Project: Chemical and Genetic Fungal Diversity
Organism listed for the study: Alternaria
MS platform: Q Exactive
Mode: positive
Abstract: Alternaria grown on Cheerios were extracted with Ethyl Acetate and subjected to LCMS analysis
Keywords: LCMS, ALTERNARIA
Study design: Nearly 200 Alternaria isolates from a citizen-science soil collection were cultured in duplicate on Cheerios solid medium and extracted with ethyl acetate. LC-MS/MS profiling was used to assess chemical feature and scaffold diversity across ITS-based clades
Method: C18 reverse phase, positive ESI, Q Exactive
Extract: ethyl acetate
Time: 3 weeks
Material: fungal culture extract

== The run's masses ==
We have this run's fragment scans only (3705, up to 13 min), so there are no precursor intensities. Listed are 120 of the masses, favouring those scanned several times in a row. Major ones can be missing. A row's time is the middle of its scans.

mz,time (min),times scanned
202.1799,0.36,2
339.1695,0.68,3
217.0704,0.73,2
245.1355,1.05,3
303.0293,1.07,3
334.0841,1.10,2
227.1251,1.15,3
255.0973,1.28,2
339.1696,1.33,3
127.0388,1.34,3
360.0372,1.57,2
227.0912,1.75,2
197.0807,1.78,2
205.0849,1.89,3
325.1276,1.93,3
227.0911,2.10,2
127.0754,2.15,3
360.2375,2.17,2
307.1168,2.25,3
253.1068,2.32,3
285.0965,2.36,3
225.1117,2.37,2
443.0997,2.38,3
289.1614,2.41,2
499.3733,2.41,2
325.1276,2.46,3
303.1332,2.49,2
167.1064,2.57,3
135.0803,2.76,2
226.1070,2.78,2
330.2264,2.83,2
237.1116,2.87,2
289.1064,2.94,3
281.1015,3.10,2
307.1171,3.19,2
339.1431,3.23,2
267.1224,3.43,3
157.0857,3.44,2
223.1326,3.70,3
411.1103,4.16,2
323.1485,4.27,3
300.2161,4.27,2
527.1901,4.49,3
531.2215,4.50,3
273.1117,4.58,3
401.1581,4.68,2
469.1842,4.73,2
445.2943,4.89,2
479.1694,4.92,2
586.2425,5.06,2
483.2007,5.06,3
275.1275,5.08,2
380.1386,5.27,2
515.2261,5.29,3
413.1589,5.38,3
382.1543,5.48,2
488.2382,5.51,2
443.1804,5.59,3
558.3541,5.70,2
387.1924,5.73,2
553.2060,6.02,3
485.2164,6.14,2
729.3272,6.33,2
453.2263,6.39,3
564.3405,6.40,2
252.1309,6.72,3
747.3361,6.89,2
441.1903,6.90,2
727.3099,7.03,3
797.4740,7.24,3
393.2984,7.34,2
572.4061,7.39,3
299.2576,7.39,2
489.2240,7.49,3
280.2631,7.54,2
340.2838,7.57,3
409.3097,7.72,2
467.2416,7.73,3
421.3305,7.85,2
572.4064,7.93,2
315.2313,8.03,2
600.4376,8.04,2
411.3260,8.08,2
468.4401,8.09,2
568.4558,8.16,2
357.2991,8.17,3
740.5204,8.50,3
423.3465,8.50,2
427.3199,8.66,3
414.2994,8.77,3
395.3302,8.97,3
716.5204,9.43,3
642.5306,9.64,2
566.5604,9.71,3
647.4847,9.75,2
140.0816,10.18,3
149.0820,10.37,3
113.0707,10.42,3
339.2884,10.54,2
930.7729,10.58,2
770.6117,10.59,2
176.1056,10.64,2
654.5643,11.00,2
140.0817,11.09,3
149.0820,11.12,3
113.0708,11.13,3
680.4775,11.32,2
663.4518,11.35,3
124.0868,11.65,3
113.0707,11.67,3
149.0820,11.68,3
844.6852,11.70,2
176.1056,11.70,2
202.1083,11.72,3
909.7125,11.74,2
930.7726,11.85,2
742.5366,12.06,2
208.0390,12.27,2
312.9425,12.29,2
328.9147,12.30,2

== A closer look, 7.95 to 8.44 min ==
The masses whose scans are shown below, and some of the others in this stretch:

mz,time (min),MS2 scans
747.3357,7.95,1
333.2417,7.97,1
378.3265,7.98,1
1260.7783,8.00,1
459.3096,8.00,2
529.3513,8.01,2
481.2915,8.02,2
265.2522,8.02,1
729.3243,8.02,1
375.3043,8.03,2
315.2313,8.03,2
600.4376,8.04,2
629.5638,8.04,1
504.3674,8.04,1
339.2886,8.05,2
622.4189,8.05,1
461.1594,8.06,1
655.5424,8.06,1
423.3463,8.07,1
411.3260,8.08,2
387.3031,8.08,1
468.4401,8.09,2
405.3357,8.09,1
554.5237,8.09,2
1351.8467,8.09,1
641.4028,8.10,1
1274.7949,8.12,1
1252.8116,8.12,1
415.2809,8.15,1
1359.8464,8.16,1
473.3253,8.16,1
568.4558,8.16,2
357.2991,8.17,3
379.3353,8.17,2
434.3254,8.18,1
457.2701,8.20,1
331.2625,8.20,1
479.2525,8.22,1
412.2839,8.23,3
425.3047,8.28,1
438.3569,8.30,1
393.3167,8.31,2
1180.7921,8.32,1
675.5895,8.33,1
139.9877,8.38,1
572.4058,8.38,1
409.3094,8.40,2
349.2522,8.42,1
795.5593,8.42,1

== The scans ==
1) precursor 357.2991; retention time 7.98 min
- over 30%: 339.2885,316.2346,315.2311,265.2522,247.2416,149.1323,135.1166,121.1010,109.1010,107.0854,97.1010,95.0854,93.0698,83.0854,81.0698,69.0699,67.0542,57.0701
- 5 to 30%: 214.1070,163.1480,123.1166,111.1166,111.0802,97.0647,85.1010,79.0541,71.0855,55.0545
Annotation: [M+H]+ of MG 18:1, C21H40O4. Estimated probability 0.95.
Peak formulas, by exact mass: 339.2885 = C21H39O3+ (loss of H2O) | 265.2522 = C18H33O+ (loss of C3H8O3) | 247.2416 = C18H31+ | 163.1480 = C12H19+ | 149.1323 = C11H17+ | 135.1166 = C10H15+ | 123.1166 = C9H15+ | 121.1010 = C9H13+ | 111.1166 = C8H15+ | 111.0802 = C7H11O+ | 109.1010 = C8H13+ | 107.0854 = C8H11+ | 97.1010 = C7H13+ | 97.0647 = C6H9O+ | 95.0854 = C7H11+ | 93.0698 = C7H9+ | 85.1010 = C6H13+ | 83.0854 = C6H11+ | 81.0698 = C6H9+ | 79.0541 = C6H7+ | 71.0855 = C5H11+ | 69.0699 = C5H9+ | 67.0542 = C5H7+ | 57.0701 = C4H9+ | 55.0545 = C4H7+

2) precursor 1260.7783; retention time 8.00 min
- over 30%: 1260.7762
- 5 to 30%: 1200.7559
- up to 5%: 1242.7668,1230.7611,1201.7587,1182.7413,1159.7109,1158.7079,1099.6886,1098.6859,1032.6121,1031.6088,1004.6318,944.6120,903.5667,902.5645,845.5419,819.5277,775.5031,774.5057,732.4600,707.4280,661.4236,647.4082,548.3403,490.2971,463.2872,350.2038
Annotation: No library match. Formula: undetermined. Losses from the precursor: H2O to 1242.7668, C2H4O2 to 1200.7559.

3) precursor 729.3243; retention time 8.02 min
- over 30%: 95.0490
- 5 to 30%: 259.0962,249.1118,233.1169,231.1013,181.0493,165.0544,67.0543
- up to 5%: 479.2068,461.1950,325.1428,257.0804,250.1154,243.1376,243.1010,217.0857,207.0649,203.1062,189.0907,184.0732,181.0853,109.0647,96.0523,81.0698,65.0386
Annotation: Best ion formula, uncertain: C42H49O11+. This ion alone may not settle the call. Estimated probability 0.62.
Peak formulas, by exact mass: 259.0962 = C15H15O4+ | 249.1118 = C14H17O4+ | 233.1169 = C14H17O3+ | 231.1013 = C14H15O3+ | 207.0649 = C11H11O4+ | 181.0853 = C10H13O3+ | 181.0493 = C9H9O4+ | 165.0544 = C9H9O3+ | 95.0490 = C6H7O+ | 67.0543 = C5H7+

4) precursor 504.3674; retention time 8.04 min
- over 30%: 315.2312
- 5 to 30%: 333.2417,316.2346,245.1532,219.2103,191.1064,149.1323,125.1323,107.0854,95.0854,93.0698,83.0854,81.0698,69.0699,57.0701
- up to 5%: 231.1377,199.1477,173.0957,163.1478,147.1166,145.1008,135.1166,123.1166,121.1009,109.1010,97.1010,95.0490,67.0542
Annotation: Composition C30H50NO5+; not identified further. Estimated probability 0.96.
Peak formulas, by exact mass: 333.2417 = C21H33O3+ | 315.2312 = C21H31O2+ | 245.1532 = C16H21O2+ | 219.2103 = C16H27+ | 191.1064 = C12H15O2+ | 163.1478 = C12H19+ | 149.1323 = C11H17+ | 147.1166 = C11H15+ | 135.1166 = C10H15+ | 125.1323 = C9H17+ | 121.1009 = C9H13+ | 109.1010 = C8H13+ | 107.0854 = C8H11+ | 95.0854 = C7H11+ | 93.0698 = C7H9+ | 83.0854 = C6H11+ | 81.0698 = C6H9+ | 69.0699 = C5H9+ | 57.0701 = C4H9+

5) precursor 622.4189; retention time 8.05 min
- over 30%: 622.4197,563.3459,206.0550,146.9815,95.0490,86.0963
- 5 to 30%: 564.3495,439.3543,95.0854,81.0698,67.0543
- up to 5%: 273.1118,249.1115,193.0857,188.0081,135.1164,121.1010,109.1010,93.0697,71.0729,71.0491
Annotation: Best ion formula, uncertain: C33H62NNaO6P+. This ion alone may not settle the call. Estimated probability 0.89.
Peak formulas, by exact mass: 622.4197 = C33H62NNaO6P+ (precursor) | 563.3459 = C30H53NaO6P+ (loss of C3H9N) | 206.0550 = C5H14NNaO4P+ | 146.9815 = C2H5NaO4P+ | 95.0854 = C7H11+ | 95.0490 = C6H7O+ | 86.0963 = C5H12N+ | 81.0698 = C6H9+ | 67.0543 = C5H7+

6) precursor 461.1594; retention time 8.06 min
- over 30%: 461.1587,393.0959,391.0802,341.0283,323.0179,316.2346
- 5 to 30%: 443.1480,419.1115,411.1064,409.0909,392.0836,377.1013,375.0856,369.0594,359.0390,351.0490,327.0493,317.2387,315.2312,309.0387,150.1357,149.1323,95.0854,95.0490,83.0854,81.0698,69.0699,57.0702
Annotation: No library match. Formula: undetermined. Losses from the precursor: H2O to 443.1480, C5H8 to 393.0959. Low-mass fragments fit 149.1323 C11H17+, 95.0854 C7H11+, 95.0490 C6H7O+, 83.0854 C6H11+, 81.0698 C6H9+, 69.0699 C5H9+, 57.0702 C4H9+.

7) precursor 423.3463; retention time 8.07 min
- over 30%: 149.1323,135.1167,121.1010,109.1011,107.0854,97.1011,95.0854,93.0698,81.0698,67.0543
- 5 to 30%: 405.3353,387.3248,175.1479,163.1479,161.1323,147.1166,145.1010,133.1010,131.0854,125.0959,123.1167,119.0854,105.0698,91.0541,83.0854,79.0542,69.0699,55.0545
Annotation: Composition C26H47O4+; not identified further. Estimated probability 0.98.
Peak formulas, by exact mass: 405.3353 = C26H45O3+ (loss of H2O) | 387.3248 = C26H43O2+ (loss of 2 H2O) | 175.1479 = C13H19+ | 163.1479 = C12H19+ | 161.1323 = C12H17+ | 149.1323 = C11H17+ | 147.1166 = C11H15+ | 145.1010 = C11H13+ | 135.1167 = C10H15+ | 133.1010 = C10H13+ | 131.0854 = C10H11+ | 125.0959 = C8H13O+ | 123.1167 = C9H15+ | 121.1010 = C9H13+ | 119.0854 = C9H11+ | 109.1011 = C8H13+ | 107.0854 = C8H11+ | 105.0698 = C8H9+ | 97.1011 = C7H13+ | 95.0854 = C7H11+ | 93.0698 = C7H9+ | 91.0541 = C7H7+ | 83.0854 = C6H11+ | 81.0698 = C6H9+ | 79.0542 = C6H7+ | 69.0699 = C5H9+ | 67.0543 = C5H7+ | 55.0545 = C4H7+

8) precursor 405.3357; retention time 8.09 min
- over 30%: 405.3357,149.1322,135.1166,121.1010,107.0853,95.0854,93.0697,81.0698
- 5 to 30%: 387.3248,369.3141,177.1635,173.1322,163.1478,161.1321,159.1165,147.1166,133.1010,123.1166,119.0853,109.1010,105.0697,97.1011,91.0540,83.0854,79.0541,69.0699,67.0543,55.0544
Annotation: Composition C26H45O3+; not identified further. Estimated probability 0.99.
Peak formulas, by exact mass: 405.3357 = C26H45O3+ (precursor) | 387.3248 = C26H43O2+ (loss of H2O) | 369.3141 = C26H41O+ (loss of 2 H2O) | 177.1635 = C13H21+ | 173.1322 = C13H17+ | 163.1478 = C12H19+ | 161.1321 = C12H17+ | 159.1165 = C12H15+ | 149.1322 = C11H17+ | 147.1166 = C11H15+ | 135.1166 = C10H15+ | 133.1010 = C10H13+ | 123.1166 = C9H15+ | 121.1010 = C9H13+ | 119.0853 = C9H11+ | 109.1010 = C8H13+ | 107.0853 = C8H11+ | 105.0697 = C8H9+ | 97.1011 = C7H13+ | 95.0854 = C7H11+ | 93.0697 = C7H9+ | 91.0540 = C7H7+ | 83.0854 = C6H11+ | 81.0698 = C6H9+ | 79.0541 = C6H7+ | 69.0699 = C5H9+ | 67.0543 = C5H7+ | 55.0544 = C4H7+

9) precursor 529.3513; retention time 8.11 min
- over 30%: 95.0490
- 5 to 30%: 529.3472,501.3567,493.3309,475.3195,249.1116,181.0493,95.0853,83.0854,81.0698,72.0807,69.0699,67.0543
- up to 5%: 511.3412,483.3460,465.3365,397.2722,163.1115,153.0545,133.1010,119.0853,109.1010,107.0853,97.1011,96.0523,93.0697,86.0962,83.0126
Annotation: Composition C32H49O6+; not identified further. Estimated probability 0.99.
Peak formulas, by exact mass: 529.3472 = C32H49O6+ (precursor) | 511.3412 = C32H47O5+ (loss of H2O) | 501.3567 = C31H49O5+ (loss of CO) | 493.3309 = C32H45O4+ (loss of 2 H2O) | 475.3195 = C32H43O3+ (loss of 3 H2O) | 249.1116 = C14H17O4+ | 181.0493 = C9H9O4+ | 163.1115 = C11H15O+ | 109.1010 = C8H13+ | 95.0853 = C7H11+ | 95.0490 = C6H7O+ | 83.0854 = C6H11+ | 81.0698 = C6H9+ | 69.0699 = C5H9+ | 67.0543 = C5H7+

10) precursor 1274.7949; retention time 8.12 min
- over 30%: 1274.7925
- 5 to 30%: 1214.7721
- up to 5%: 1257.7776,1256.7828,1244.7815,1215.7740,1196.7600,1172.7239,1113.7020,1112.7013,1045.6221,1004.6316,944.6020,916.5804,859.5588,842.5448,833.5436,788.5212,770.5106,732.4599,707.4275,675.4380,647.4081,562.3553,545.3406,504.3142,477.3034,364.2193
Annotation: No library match. Formula: undetermined. Losses from the precursor: H2O to 1256.7828, C2H4O2 to 1214.7721.

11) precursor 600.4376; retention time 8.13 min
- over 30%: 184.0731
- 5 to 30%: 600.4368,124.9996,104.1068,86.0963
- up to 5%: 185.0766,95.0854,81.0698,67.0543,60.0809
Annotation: Probably LPC 25:2 or its isomer PC O-25:2, C33H64NO7P, as [M+H-H2O]+. Estimated probability 0.71.
Peak formulas, by exact mass: 600.4368 = C33H63NO6P+ (precursor) | 184.0731 = C5H15NO4P+ | 124.9996 = C2H6O4P+ | 104.1068 = C5H14NO+ | 86.0963 = C5H12N+ | 60.0809 = C3H10N+

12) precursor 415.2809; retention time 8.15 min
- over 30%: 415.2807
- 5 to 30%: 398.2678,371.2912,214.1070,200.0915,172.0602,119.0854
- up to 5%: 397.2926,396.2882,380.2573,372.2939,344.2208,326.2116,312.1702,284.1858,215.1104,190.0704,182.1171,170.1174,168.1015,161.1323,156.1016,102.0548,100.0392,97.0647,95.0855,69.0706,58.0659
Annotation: Best ion formula, uncertain: C24H40NaO4+.

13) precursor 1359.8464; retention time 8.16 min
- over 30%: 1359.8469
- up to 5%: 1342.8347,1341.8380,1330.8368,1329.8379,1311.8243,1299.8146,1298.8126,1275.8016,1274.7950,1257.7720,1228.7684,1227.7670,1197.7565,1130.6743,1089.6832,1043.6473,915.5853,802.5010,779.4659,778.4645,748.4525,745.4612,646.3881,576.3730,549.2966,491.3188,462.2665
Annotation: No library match. Formula: undetermined. Losses from the precursor: H2O to 1341.8380, CH2O to 1329.8379.

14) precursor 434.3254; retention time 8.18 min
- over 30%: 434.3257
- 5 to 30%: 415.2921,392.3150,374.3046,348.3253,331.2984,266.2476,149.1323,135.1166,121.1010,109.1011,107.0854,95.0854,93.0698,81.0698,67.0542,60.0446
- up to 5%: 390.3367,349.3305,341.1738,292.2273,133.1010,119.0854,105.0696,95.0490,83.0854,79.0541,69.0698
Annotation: Best ion formula, uncertain: C26H44NO4+. Estimated probability 0.64.
Peak formulas, by exact mass: 434.3257 = C26H44NO4+ (precursor) | 392.3150 = C24H42NO3+ (loss of C2H2O) | 390.3367 = C25H44NO2+ (loss of CO2) | 374.3046 = C24H40NO2+ (loss of C2H4O2) | 348.3253 = C23H42NO+ (loss of C3H2O3) | 331.2984 = C23H39O+ | 292.2273 = C18H30NO2+ | 266.2476 = C17H32NO+ | 149.1323 = C11H17+ | 135.1166 = C10H15+ | 133.1010 = C10H13+ | 121.1010 = C9H13+ | 119.0854 = C9H11+ | 109.1011 = C8H13+ | 107.0854 = C8H11+ | 105.0696 = C8H9+ | 95.0854 = C7H11+ | 95.0490 = C6H7O+ | 93.0698 = C7H9+ | 83.0854 = C6H11+ | 81.0698 = C6H9+ | 79.0541 = C6H7+ | 69.0698 = C5H9+ | 67.0542 = C5H7+ | 60.0446 = C2H6NO+

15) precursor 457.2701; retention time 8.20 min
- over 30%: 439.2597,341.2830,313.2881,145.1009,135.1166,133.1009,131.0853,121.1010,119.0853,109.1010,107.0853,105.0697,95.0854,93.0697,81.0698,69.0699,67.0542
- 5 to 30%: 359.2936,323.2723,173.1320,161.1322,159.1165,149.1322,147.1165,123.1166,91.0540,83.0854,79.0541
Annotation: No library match. Tentative formulas, best first: C24H42O6P+ 0.65; C26H37N2O5+ 0.29. The first would be C24H41O6P as [M+H]+. Under C24H42O6P+: peaks explained: 439.2597 C24H40O5P+, 359.2936 C24H39O2+, 313.2881 C23H37+, 173.1320 C13H17+, 161.1322 C12H17+, 159.1165 C12H15+, 149.1322 C11H17+, 147.1165 C11H15+, 145.1009 C11H13+, 135.1166 C10H15+, 133.1009 C10H13+, 131.0853 C10H11+, 123.1166 C9H15+, 121.1010 C9H13+, 119.0853 C9H11+, 109.1010 C8H13+, 107.0853 C8H11+, 105.0697 C8H9+, 95.0854 C7H11+, 93.0697 C7H9+, 91.0540 C7H7+, 83.0854 C6H11+, 81.0698 C6H9+, 79.0541 C6H7+, 69.0699 C5H9+, 67.0542 C5H7+. Losses from the precursor: H2O to 439.2597, H3PO4 to 359.2936.

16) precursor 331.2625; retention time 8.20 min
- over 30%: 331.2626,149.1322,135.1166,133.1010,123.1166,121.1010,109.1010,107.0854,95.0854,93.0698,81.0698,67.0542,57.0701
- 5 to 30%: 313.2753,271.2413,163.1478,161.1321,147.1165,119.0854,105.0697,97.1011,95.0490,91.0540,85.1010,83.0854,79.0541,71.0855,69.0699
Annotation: Tentatively the lipid FA 22:4;O (C22H36O3, [M+H-H2O]+). Estimated probability 0.80.
Peak formulas, by exact mass: 331.2626 = C22H35O2+ (precursor) | 271.2413 = C20H31+ (loss of C2H4O2) | 163.1478 = C12H19+ | 161.1321 = C12H17+ | 149.1322 = C11H17+ | 147.1165 = C11H15+ | 135.1166 = C10H15+ | 133.1010 = C10H13+ | 123.1166 = C9H15+ | 121.1010 = C9H13+ | 119.0854 = C9H11+ | 109.1010 = C8H13+ | 107.0854 = C8H11+ | 105.0697 = C8H9+ | 97.1011 = C7H13+ | 95.0854 = C7H11+ | 95.0490 = C6H7O+ | 93.0698 = C7H9+ | 91.0540 = C7H7+ | 85.1010 = C6H13+ | 83.0854 = C6H11+ | 81.0698 = C6H9+ | 79.0541 = C6H7+ | 71.0855 = C5H11+ | 69.0699 = C5H9+ | 67.0542 = C5H7+ | 57.0701 = C4H9+

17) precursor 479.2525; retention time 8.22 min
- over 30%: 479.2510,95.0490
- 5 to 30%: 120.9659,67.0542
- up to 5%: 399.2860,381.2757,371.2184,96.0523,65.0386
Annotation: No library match. Formula: undetermined. Low-mass fragments fit 95.0490 C6H7O+, 67.0542 C5H7+.

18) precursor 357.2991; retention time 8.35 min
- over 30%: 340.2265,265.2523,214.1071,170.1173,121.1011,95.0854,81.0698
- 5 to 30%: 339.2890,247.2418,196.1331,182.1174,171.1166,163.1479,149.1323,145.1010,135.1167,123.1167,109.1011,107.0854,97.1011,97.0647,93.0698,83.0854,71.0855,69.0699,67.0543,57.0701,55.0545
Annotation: Composition C21H41O4+; not identified further. Estimated probability 1.00. Class: Glycerolipids.
Peak formulas, by exact mass: 339.2890 = C21H39O3+ (loss of H2O) | 265.2523 = C18H33O+ (loss of C3H8O3) | 247.2418 = C18H31+ | 171.1166 = C13H15+ | 163.1479 = C12H19+ | 149.1323 = C11H17+ | 145.1010 = C11H13+ | 135.1167 = C10H15+ | 123.1167 = C9H15+ | 121.1011 = C9H13+ | 109.1011 = C8H13+ | 107.0854 = C8H11+ | 97.1011 = C7H13+ | 97.0647 = C6H9O+ | 95.0854 = C7H11+ | 93.0698 = C7H9+ | 83.0854 = C6H11+ | 81.0698 = C6H9+ | 71.0855 = C5H11+ | 69.0699 = C5H9+ | 67.0543 = C5H7+ | 57.0701 = C4H9+ | 55.0545 = C4H7+

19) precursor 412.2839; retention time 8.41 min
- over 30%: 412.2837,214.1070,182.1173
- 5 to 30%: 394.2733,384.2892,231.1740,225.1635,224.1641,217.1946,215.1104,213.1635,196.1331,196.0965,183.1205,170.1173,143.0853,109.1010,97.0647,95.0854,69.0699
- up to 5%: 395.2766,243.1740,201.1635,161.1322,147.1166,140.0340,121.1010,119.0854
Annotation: Composition C26H38NO3+; not identified further. Estimated probability 0.99. Class: Prenol lipids.
Peak formulas, by exact mass: 412.2837 = C26H38NO3+ (precursor) | 394.2733 = C26H36NO2+ (loss of H2O) | 384.2892 = C25H38NO2+ (loss of CO) | 243.1740 = C17H23O+ | 231.1740 = C16H23O+ | 225.1635 = C17H21+ | 224.1641 = C13H22NO2+ | 217.1946 = C16H25+ | 213.1635 = C16H21+ | 201.1635 = C15H21+ | 196.1331 = C11H18NO2+ | 196.0965 = C10H14NO3+ | 182.1173 = C10H16NO2+ | 170.1173 = C9H16NO2+ | 161.1322 = C12H17+ | 143.0853 = C11H11+ | 119.0854 = C9H11+ | 109.1010 = C8H13+ | 97.0647 = C6H9O+ | 95.0854 = C7H11+ | 69.0699 = C5H9+

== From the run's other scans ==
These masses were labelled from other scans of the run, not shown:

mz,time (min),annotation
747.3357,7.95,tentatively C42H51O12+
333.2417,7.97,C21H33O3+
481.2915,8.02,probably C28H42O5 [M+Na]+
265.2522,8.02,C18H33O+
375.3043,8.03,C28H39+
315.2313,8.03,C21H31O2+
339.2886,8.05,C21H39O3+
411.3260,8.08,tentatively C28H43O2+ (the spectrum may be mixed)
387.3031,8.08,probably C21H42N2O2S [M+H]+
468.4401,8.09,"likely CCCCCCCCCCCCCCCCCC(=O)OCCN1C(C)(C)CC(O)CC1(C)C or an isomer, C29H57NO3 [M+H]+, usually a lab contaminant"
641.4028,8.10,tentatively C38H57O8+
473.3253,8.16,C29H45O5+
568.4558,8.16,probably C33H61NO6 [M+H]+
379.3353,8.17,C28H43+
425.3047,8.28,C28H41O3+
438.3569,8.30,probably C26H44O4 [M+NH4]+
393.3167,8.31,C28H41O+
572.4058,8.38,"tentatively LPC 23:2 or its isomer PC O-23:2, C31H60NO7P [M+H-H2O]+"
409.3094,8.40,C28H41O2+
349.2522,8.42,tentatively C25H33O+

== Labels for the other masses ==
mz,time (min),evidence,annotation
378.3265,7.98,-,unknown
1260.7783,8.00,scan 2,unknown
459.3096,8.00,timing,probably [M+H]+ of the molecule that gives 481.2915 (C28H42O5)
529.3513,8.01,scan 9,C32H49O6+
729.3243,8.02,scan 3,tentatively C42H49O11+
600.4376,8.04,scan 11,"likely LPC 25:2 or its isomer PC O-25:2, C33H64NO7P [M+H-H2O]+"
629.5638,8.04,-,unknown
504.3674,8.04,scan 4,C30H50NO5+
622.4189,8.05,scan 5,tentatively C33H62NNaO6P+
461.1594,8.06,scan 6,unknown
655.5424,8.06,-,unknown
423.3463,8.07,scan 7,C26H47O4+
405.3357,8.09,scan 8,C26H45O3+
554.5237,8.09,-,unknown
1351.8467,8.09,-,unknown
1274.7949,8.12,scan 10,unknown
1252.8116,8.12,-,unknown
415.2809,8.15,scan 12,tentatively C24H40NaO4+
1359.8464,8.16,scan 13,unknown
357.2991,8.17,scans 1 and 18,"MG 18:1, C21H40O4 [M+H]+"
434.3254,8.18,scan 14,tentatively C26H44NO4+
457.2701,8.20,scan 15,unknown
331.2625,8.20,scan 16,"tentatively FA 22:4;O, C22H36O3 [M+H-H2O]+"
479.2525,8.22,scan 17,unknown
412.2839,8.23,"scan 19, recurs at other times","C26H38NO3+ (perhaps background, or a peak's tail)"
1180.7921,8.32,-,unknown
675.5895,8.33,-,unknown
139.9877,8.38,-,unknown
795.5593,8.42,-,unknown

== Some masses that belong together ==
- At 8.02 min, 2 masses probably come from one molecule, C28H42O5: 481.2915 [M+Na]+ and 459.3096 [M+H]+.